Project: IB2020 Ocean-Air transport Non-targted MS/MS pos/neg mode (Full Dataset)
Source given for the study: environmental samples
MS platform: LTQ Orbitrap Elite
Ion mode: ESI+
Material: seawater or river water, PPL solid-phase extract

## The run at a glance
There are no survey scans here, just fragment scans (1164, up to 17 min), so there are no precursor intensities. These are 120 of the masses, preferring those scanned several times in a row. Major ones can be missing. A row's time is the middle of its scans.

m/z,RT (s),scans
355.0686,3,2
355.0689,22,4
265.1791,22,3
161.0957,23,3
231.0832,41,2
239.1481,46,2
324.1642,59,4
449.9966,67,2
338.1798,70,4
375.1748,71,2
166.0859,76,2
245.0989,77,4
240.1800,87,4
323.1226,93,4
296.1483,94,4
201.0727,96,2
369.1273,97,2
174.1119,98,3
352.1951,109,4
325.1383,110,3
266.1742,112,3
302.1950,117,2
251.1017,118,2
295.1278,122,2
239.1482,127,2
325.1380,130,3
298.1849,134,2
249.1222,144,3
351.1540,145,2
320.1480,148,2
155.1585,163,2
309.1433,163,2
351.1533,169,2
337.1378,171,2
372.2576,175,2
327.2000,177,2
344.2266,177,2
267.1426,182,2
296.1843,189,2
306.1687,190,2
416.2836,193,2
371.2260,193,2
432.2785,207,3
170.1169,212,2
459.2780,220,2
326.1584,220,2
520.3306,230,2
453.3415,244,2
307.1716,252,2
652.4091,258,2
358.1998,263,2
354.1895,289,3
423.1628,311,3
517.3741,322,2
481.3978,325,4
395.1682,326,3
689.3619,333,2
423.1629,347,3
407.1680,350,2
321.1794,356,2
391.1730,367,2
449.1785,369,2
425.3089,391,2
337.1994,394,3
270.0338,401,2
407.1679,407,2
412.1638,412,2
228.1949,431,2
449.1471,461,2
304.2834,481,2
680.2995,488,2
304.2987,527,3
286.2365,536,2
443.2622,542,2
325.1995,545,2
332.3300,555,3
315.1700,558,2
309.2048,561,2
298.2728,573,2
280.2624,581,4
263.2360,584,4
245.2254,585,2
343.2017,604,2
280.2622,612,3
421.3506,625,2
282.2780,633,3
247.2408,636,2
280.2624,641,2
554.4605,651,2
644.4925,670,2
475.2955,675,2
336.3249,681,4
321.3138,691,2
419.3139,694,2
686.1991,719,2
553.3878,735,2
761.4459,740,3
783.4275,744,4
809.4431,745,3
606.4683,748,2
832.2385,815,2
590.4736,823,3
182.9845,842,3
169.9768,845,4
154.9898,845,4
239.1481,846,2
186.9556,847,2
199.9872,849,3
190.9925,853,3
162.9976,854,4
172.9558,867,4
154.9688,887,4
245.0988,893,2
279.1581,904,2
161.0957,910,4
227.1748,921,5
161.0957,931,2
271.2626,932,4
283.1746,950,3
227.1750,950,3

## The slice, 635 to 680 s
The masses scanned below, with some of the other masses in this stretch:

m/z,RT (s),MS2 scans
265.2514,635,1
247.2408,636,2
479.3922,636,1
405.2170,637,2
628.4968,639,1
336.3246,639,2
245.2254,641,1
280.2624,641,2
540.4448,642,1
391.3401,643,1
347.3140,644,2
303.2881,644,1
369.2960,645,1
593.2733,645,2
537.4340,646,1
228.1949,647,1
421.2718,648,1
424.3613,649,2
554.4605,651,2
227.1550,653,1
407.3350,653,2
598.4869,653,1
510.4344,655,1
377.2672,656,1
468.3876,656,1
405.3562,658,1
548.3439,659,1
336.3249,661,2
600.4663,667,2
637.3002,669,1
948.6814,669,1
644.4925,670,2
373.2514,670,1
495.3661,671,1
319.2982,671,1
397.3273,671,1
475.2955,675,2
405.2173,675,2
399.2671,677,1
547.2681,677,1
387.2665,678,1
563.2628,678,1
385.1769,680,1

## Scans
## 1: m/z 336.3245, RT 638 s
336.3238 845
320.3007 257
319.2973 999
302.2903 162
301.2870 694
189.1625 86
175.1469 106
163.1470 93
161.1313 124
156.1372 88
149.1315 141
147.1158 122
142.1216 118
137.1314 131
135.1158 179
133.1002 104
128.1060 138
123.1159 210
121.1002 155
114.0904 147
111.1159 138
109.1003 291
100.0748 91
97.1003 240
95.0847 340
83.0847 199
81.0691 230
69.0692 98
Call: Tentatively the lipid FA 22:2 amide (C22H41NO, [M+H]+).
Peaks:
  336.3238: C22H42NO+ (precursor)
  319.2973: C22H39O+ (loss of NH3)
  301.2870: C22H37+ (loss of H2O + NH3)
  175.1469: C13H19+
  163.1470: C12H19+
  161.1313: C12H17+
  156.1372: C9H18NO+
  149.1315: C11H17+
  147.1158: C11H15+
  142.1216: C8H16NO+
  137.1314: C10H17+
  135.1158: C10H15+
  133.1002: C10H13+
  128.1060: C7H14NO+
  123.1159: C9H15+
  121.1002: C9H13+
  114.0904: C6H12NO+
  111.1159: C8H15+
  109.1003: C8H13+
  100.0748: C5H10NO+
  97.1003: C7H13+
  95.0847: C7H11+
  83.0847: C6H11+
  81.0691: C6H9+
  69.0692: C5H9+

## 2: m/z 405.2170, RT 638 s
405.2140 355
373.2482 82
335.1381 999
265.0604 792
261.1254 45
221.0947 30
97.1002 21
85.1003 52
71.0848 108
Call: C23H34O4P+; most likely C23H33O4P as [M+H]+. No structure assigned.
Peaks:
  405.2140: C23H34O4P+ (precursor)
  335.1381: C18H24O4P+ (loss of C5H10)
  265.0604: C13H14O4P+
  85.1003: C6H13+
  71.0848: C5H11+
Chance of each structure for C23H33O4P [M+H]+:
  CCC(C)(C)c1ccc(OP(=O)(OC)Oc2ccc(C(C)(C)CC)cc2)cc1 (in silico) 0.17
  not listed 0.83

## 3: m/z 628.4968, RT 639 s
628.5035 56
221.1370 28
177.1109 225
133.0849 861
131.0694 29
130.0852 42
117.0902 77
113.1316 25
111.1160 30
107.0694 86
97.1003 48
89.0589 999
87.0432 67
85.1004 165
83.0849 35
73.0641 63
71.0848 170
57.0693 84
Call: C32H70NO10+; most likely C32H66O10 as [M+NH4]+. No structure assigned.
Peaks:
  177.1109: C8H17O4+
  133.0849: C6H13O3+
  117.0902: C6H13O2+
  107.0694: C4H11O3+
  97.1003: C7H13+
  89.0589: C4H9O2+
  87.0432: C4H7O2+
  85.1004: C6H13+
  73.0641: C4H9O+
  71.0848: C5H11+
  57.0693: C4H9+

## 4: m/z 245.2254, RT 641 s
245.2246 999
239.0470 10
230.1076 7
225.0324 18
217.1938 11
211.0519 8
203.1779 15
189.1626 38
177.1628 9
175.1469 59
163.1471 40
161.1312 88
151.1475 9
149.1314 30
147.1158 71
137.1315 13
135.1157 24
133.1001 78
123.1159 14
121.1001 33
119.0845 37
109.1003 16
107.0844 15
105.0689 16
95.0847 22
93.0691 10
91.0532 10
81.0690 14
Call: The ion is C18H29+. May be an in-source fragment.
Peaks:
  245.2246: C18H29+ (precursor)
  217.1938: C16H25+ (loss of C2H4)
  203.1779: C15H23+ (loss of C3H6)
  189.1626: C14H21+ (loss of C4H8)
  177.1628: C13H21+ (loss of C5H8)
  175.1469: C13H19+ (loss of C5H10)
  163.1471: C12H19+ (loss of C6H10)
  161.1312: C12H17+ (loss of C6H12)
  151.1475: C11H19+ (loss of C7H10)
  149.1314: C11H17+ (loss of C7H12)
  147.1158: C11H15+ (loss of C7H14)
  137.1315: C10H17+
  135.1157: C10H15+
  133.1001: C10H13+
  123.1159: C9H15+
  121.1001: C9H13+
  119.0845: C9H11+
  109.1003: C8H13+
  107.0844: C8H11+
  105.0689: C8H9+
  95.0847: C7H11+
  93.0691: C7H9+
  91.0532: C7H7+
  81.0690: C6H9+

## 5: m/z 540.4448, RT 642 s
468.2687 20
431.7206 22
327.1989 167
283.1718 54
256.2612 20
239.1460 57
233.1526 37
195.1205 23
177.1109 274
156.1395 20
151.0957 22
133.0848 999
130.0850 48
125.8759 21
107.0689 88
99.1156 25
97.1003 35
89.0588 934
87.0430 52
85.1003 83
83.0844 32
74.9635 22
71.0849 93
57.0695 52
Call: [M+NH4]+ of C28H58O8; a weak lead is CCCCCCCCCCCCCCOCCOCCOCCOCCOCCOCCOCCO or something close to it. Likely class: Organooxygen compounds.
Peaks:
  327.1989: C14H31O8+
  107.0689: C4H11O3+
  87.0430: C4H7O2+
  85.1003: C6H13+
  71.0849: C5H11+
  57.0695: C4H9+

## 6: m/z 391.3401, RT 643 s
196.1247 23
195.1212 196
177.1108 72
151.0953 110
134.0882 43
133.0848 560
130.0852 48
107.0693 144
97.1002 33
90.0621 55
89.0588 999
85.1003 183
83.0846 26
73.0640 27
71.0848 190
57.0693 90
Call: [M+H]+ of C22H46O5; a weak lead is 2-[2-[2-(2-tetradecoxyethoxy)ethoxy]ethoxy]ethanol, CCCCCCCCCCCCCCOCCOCCOCCOCCO or something close to it.
Peaks:
  195.1212: C8H19O5+
  151.0953: C6H15O4+
  107.0693: C4H11O3+
  85.1003: C6H13+
  71.0848: C5H11+
  57.0693: C4H9+

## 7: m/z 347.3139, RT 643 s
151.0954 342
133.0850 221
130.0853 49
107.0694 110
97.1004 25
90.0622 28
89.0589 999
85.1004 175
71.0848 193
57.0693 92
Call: [M+H]+ of C20H42O4; probably 2-[2-(2-tetradecoxyethoxy)ethoxy]ethanol, CCCCCCCCCCCCCCOCCOCCOCCO or a near isomer. Likely class: Organooxygen compounds.
Peaks:
  151.0954: C6H15O4+
  107.0694: C4H11O3+
  85.1004: C6H13+
  71.0848: C5H11+
  57.0693: C4H9+

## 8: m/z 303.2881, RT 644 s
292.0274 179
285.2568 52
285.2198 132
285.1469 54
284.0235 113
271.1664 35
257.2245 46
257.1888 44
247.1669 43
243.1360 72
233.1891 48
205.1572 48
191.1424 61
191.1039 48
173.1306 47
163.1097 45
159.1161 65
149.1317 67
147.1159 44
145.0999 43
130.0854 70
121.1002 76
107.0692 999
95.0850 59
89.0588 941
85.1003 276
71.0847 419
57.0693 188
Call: C18H39O3+; most likely C18H38O3 as [M+H]+. No structure assigned.
Peaks:
  149.1317: C11H17+
  121.1002: C9H13+
  107.0692: C4H11O3+
  95.0850: C7H11+
  85.1003: C6H13+
  71.0847: C5H11+
  57.0693: C4H9+
Chance of each structure for C18H38O3 [M+H]+:
  2-(2-tetradecoxyethoxy)ethanol, CCCCCCCCCCCCCCOCCOCCO 0.22
  not listed 0.78

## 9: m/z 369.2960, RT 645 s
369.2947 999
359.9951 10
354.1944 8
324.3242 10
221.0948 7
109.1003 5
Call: Appears at about the same time as scan 7, and the two masses fit one molecule, C20H42O4, as [M+H]+ there and [M+Na]+ here. The ion is then C20H42NaO4+.

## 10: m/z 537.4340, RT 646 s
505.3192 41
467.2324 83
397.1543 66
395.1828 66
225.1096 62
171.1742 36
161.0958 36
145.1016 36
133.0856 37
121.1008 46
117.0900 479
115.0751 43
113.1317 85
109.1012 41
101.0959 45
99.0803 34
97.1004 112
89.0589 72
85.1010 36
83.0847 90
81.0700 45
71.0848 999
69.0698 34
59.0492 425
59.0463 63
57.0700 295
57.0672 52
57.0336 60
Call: C29H61O8+; most likely C29H60O8 as [M+H]+. No structure assigned.
Peaks:
  225.1096: C12H17O4+
  121.1008: C9H13+
  117.0900: C6H13O2+
  115.0751: C6H11O2+
  113.1317: C8H17+
  109.1012: C8H13+
  101.0959: C6H13O+
  97.1004: C7H13+
  83.0847: C6H11+
  81.0700: C6H9+
  71.0848: C5H11+
  59.0492: C3H7O+
  57.0700: C4H9+
  57.0336: C3H5O+
Chance of each structure for C29H60O8 [M+H]+:
  CCCCCCCCOCC(C)OCC(C)OCC(C)OCC(C)OCC(C)OCC(C)OCC(C)O (in silico) 0.14
  not listed 0.86

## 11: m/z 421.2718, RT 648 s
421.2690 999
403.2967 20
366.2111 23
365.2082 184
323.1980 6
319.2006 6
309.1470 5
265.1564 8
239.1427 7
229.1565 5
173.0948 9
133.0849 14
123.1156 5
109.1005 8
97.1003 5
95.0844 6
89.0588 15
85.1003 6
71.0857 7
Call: Tentative composition C28H37O3+. This scan alone may not settle the call.
Peaks:
  421.2690: C28H37O3+ (precursor)
  365.2082: C24H29O3+ (loss of C4H8)
  265.1564: C19H21O+
  173.0948: C12H13O+
  109.1005: C8H13+

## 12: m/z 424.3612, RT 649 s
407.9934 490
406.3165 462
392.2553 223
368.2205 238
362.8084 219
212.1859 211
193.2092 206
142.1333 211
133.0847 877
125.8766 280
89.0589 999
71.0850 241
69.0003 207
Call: [M+NH4]+ of C22H46O6; a weak lead is Laureth-5, CCCCCCCCCCCCOCCOCCOCCOCCOCCO or something close to it.

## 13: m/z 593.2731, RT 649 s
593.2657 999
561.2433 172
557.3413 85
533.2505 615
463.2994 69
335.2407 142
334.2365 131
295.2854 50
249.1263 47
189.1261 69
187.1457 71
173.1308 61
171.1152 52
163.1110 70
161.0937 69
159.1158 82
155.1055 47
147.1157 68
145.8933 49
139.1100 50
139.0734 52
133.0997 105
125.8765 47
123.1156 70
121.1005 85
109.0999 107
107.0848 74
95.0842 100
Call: Losses from the precursor: C2H4O2 to 533.2505. By mass alone: 173.1308 C13H17+, 171.1152 C13H15+, 159.1158 C12H15+, 155.1055 C9H15O2+, 147.1157 C11H15+, 133.0997 C10H13+, 123.1156 C9H15+, 121.1005 C9H13+, 109.0999 C8H13+, 107.0848 C8H11+. Formula: undetermined. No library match.

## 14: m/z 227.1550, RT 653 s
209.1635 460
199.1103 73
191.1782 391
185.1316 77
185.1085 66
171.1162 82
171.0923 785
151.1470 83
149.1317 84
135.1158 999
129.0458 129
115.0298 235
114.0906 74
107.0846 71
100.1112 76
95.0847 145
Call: Tentative composition C14H24Cl+.
Peaks:
  191.1782: C14H23+ (loss of HCl)
  185.1085: C11H18Cl+ (loss of C3H6)
  171.0923: C10H16Cl+ (loss of C4H8)
  151.1470: C11H19+ (loss of C3H5Cl)
  149.1317: C11H17+ (loss of C3H7Cl)
  135.1158: C10H15+ (loss of C4H9Cl)
  129.0458: C7H10Cl+ (loss of C7H14)
  115.0298: C6H8Cl+
  107.0846: C8H11+
  95.0847: C7H11+

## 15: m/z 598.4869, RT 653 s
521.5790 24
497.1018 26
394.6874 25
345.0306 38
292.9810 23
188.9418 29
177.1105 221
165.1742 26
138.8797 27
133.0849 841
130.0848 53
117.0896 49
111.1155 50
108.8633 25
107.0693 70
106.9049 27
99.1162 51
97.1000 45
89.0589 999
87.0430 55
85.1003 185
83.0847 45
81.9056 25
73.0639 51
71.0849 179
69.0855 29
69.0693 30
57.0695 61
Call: [M+NH4]+ of C31H64O9; a weak lead is CCCCCCCCCCCCCCCOCCOCCOCCOCCOCCOCCOCCOCCO or something close to it.
Peaks:
  117.0896: C6H13O2+
  111.1155: C8H15+
  107.0693: C4H11O3+
  99.1162: C7H15+
  97.1000: C7H13+
  87.0430: C4H7O2+
  85.1003: C6H13+
  83.0847: C6H11+
  73.0639: C4H9O+
  71.0849: C5H11+
  57.0695: C4H9+

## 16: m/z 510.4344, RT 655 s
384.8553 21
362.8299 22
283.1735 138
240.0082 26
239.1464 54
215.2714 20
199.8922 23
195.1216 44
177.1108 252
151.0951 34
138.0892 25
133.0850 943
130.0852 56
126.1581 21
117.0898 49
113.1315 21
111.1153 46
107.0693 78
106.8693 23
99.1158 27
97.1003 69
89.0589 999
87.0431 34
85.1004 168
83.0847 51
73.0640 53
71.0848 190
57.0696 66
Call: [M+NH4]+ of C27H56O7; a weak lead is CCCCCCCCCCCCCCCOCCOCCOCCOCCOCCOCCO or something close to it.
Peaks:
  283.1735: C12H27O7+
  239.1464: C10H23O6+
  195.1216: C8H19O5+
  117.0898: C6H13O2+
  111.1153: C8H15+
  107.0693: C4H11O3+
  97.1003: C7H13+
  85.1004: C6H13+
  83.0847: C6H11+
  73.0640: C4H9O+
  71.0848: C5H11+
  57.0696: C4H9+

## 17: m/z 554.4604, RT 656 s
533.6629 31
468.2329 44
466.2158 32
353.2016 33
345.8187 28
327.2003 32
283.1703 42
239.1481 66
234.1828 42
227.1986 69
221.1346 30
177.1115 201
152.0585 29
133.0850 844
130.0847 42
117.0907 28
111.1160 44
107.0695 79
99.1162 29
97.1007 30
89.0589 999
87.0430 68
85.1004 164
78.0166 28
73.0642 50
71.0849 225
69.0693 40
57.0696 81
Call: [M+NH4]+ of C29H60O8; a weak lead is CCCCCCCCCCCCCCCOCCOCCOCCOCCOCCOCCOCCO or something close to it.
Peaks:
  234.1828: C15H24NO+
  227.1986: C14H27O2+
  111.1160: C8H15+
  107.0695: C4H11O3+
  87.0430: C4H7O2+
  85.1004: C6H13+
  73.0642: C4H9O+
  71.0849: C5H11+
  57.0696: C4H9+

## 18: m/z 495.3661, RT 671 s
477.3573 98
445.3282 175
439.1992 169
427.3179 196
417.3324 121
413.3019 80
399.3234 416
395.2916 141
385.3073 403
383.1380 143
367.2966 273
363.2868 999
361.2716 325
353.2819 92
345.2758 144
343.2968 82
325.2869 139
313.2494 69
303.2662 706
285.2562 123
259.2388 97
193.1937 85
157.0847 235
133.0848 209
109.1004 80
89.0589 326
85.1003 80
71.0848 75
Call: C29H51O6+; most likely C29H50O6 as [M+H]+. No structure assigned.
Peaks:
  445.3282: C28H45O4+
  427.3179: C28H43O3+
  417.3324: C27H45O3+ (loss of C2H6O3)
  413.3019: C27H41O3+
  399.3234: C27H43O2+
  395.2916: C27H39O2+
  385.3073: C26H41O2+
  367.2966: C26H39O+
  363.2868: C23H39O3+
  361.2716: C23H37O3+
  345.2758: C23H37O2+
  343.2968: C24H39O+
  303.2662: C21H35O+
  285.2562: C21H33+
  193.1937: C14H25+
  157.0847: C8H13O3+
  109.1004: C8H13+
  85.1003: C6H13+
  71.0848: C5H11+

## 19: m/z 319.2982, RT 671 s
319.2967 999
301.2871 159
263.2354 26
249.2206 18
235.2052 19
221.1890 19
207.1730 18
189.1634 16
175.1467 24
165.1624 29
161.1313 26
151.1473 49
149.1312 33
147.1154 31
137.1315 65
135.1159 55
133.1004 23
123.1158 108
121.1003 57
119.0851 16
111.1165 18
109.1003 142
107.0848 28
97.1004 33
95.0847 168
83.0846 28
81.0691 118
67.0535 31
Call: C22H39O+; most likely C22H40O2 as [M+H-H2O]+. No structure assigned. Likely class: Fatty Acyls.
Peaks:
  319.2967: C22H39O+ (precursor)
  301.2871: C22H37+ (loss of H2O)
  263.2354: C18H31O+ (loss of C4H8)
  221.1890: C15H25O+ (loss of C7H14)
  207.1730: C14H23O+
  175.1467: C13H19+
  165.1624: C12H21+
  161.1313: C12H17+
  151.1473: C11H19+
  149.1312: C11H17+
  147.1154: C11H15+
  137.1315: C10H17+
  135.1159: C10H15+
  133.1004: C10H13+
  123.1158: C9H15+
  121.1003: C9H13+
  119.0851: C9H11+
  111.1165: C8H15+
  109.1003: C8H13+
  107.0848: C8H11+
  97.1004: C7H13+
  95.0847: C7H11+
  83.0846: C6H11+
  81.0691: C6H9+
  67.0535: C5H7+

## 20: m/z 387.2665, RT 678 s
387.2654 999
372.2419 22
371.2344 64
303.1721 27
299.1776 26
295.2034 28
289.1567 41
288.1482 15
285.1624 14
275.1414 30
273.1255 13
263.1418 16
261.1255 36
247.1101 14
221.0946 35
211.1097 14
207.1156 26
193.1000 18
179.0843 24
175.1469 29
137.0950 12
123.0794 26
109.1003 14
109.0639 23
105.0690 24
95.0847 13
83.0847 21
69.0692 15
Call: Level 4: C28H35O+.
Peaks:
  387.2654: C28H35O+ (precursor)
  372.2419: C27H32O+•
  371.2344: C27H31O+ (loss of CH4)
  303.1721: C22H23O+ (loss of C6H12)
  299.1776: C23H23+ (loss of C5H12O)
  295.2034: C21H27O+ (loss of C7H8)
  289.1567: C21H21O+ (loss of C7H14)
  288.1482: C21H20O+•
  285.1624: C22H21+
  275.1414: C20H19O+
  273.1255: C20H17O+
  263.1418: C19H19O+
  261.1255: C19H17O+
  247.1101: C18H15O+
  221.0946: C16H13O+
  211.1097: C15H15O+
  207.1156: C16H15+
  193.1000: C15H13+
  179.0843: C14H11+
  175.1469: C13H19+
  137.0950: C9H13O+
  123.0794: C8H11O+
  109.1003: C8H13+
  109.0639: C7H9O+
  105.0690: C8H9+
  95.0847: C7H11+
  83.0847: C6H11+
  69.0692: C5H9+

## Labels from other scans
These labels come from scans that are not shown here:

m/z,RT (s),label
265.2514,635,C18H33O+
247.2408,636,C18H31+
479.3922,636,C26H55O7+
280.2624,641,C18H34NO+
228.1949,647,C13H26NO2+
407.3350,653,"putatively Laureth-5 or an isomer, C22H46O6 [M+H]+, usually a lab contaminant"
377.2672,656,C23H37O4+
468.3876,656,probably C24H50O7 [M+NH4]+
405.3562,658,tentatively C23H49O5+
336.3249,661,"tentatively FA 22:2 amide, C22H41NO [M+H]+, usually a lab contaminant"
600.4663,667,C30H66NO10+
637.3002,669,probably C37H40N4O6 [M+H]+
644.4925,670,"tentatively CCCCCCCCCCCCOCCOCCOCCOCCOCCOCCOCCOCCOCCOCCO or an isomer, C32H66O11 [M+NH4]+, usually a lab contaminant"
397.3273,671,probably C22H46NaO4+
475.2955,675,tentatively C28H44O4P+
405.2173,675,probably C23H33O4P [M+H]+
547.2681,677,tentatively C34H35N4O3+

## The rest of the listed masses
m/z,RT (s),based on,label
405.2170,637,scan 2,probably C23H33O4P [M+H]+
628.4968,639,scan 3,probably C32H66O10 [M+NH4]+
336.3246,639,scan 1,"tentatively FA 22:2 amide, C22H41NO [M+H]+, usually a lab contaminant"
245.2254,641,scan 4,C18H29+
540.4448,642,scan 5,"tentatively CCCCCCCCCCCCCCOCCOCCOCCOCCOCCOCCOCCO or an isomer, C28H58O8 [M+NH4]+, usually a lab contaminant"
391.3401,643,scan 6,"tentatively 2-[2-[2-(2-tetradecoxyethoxy)ethoxy]ethoxy]ethanol or an isomer, C22H46O5 [M+H]+, usually a lab contaminant"
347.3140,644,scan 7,"likely 2-[2-(2-tetradecoxyethoxy)ethoxy]ethanol or an isomer, C20H42O4 [M+H]+, usually a lab contaminant"
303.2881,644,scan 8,probably C18H38O3 [M+H]+
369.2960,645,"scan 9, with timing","probably [M+Na]+ of the molecule that gives 347.3140 (likely 2-[2-(2-tetradecoxyethoxy)ethoxy]ethanol or an isomer), usually a lab contaminant"
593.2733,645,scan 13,no label
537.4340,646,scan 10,probably C29H60O8 [M+H]+
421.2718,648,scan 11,tentatively C28H37O3+
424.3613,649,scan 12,"tentatively Laureth-5 or an isomer, C22H46O6 [M+NH4]+, usually a lab contaminant"
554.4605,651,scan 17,"tentatively CCCCCCCCCCCCCCCOCCOCCOCCOCCOCCOCCOCCO or an isomer, C29H60O8 [M+NH4]+, usually a lab contaminant"
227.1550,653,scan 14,tentatively C14H24Cl+
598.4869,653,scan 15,"tentatively CCCCCCCCCCCCCCCOCCOCCOCCOCCOCCOCCOCCOCCO or an isomer, C31H64O9 [M+NH4]+, usually a lab contaminant"
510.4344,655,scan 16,"tentatively CCCCCCCCCCCCCCCOCCOCCOCCOCCOCCOCCO or an isomer, C27H56O7 [M+NH4]+, usually a lab contaminant"
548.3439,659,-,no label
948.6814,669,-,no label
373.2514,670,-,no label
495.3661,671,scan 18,probably C29H50O6 [M+H]+
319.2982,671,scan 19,probably C22H40O2 [M+H-H2O]+
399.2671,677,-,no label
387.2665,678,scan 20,C28H35O+
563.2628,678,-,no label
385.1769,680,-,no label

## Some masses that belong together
- At 644 s, 2 masses probably come from one molecule, likely 2-[2-(2-tetradecoxyethoxy)ethoxy]ethanol or an isomer (C20H42O4), usually a lab contaminant: 347.3140 [M+H]+ and 369.2960 [M+Na]+.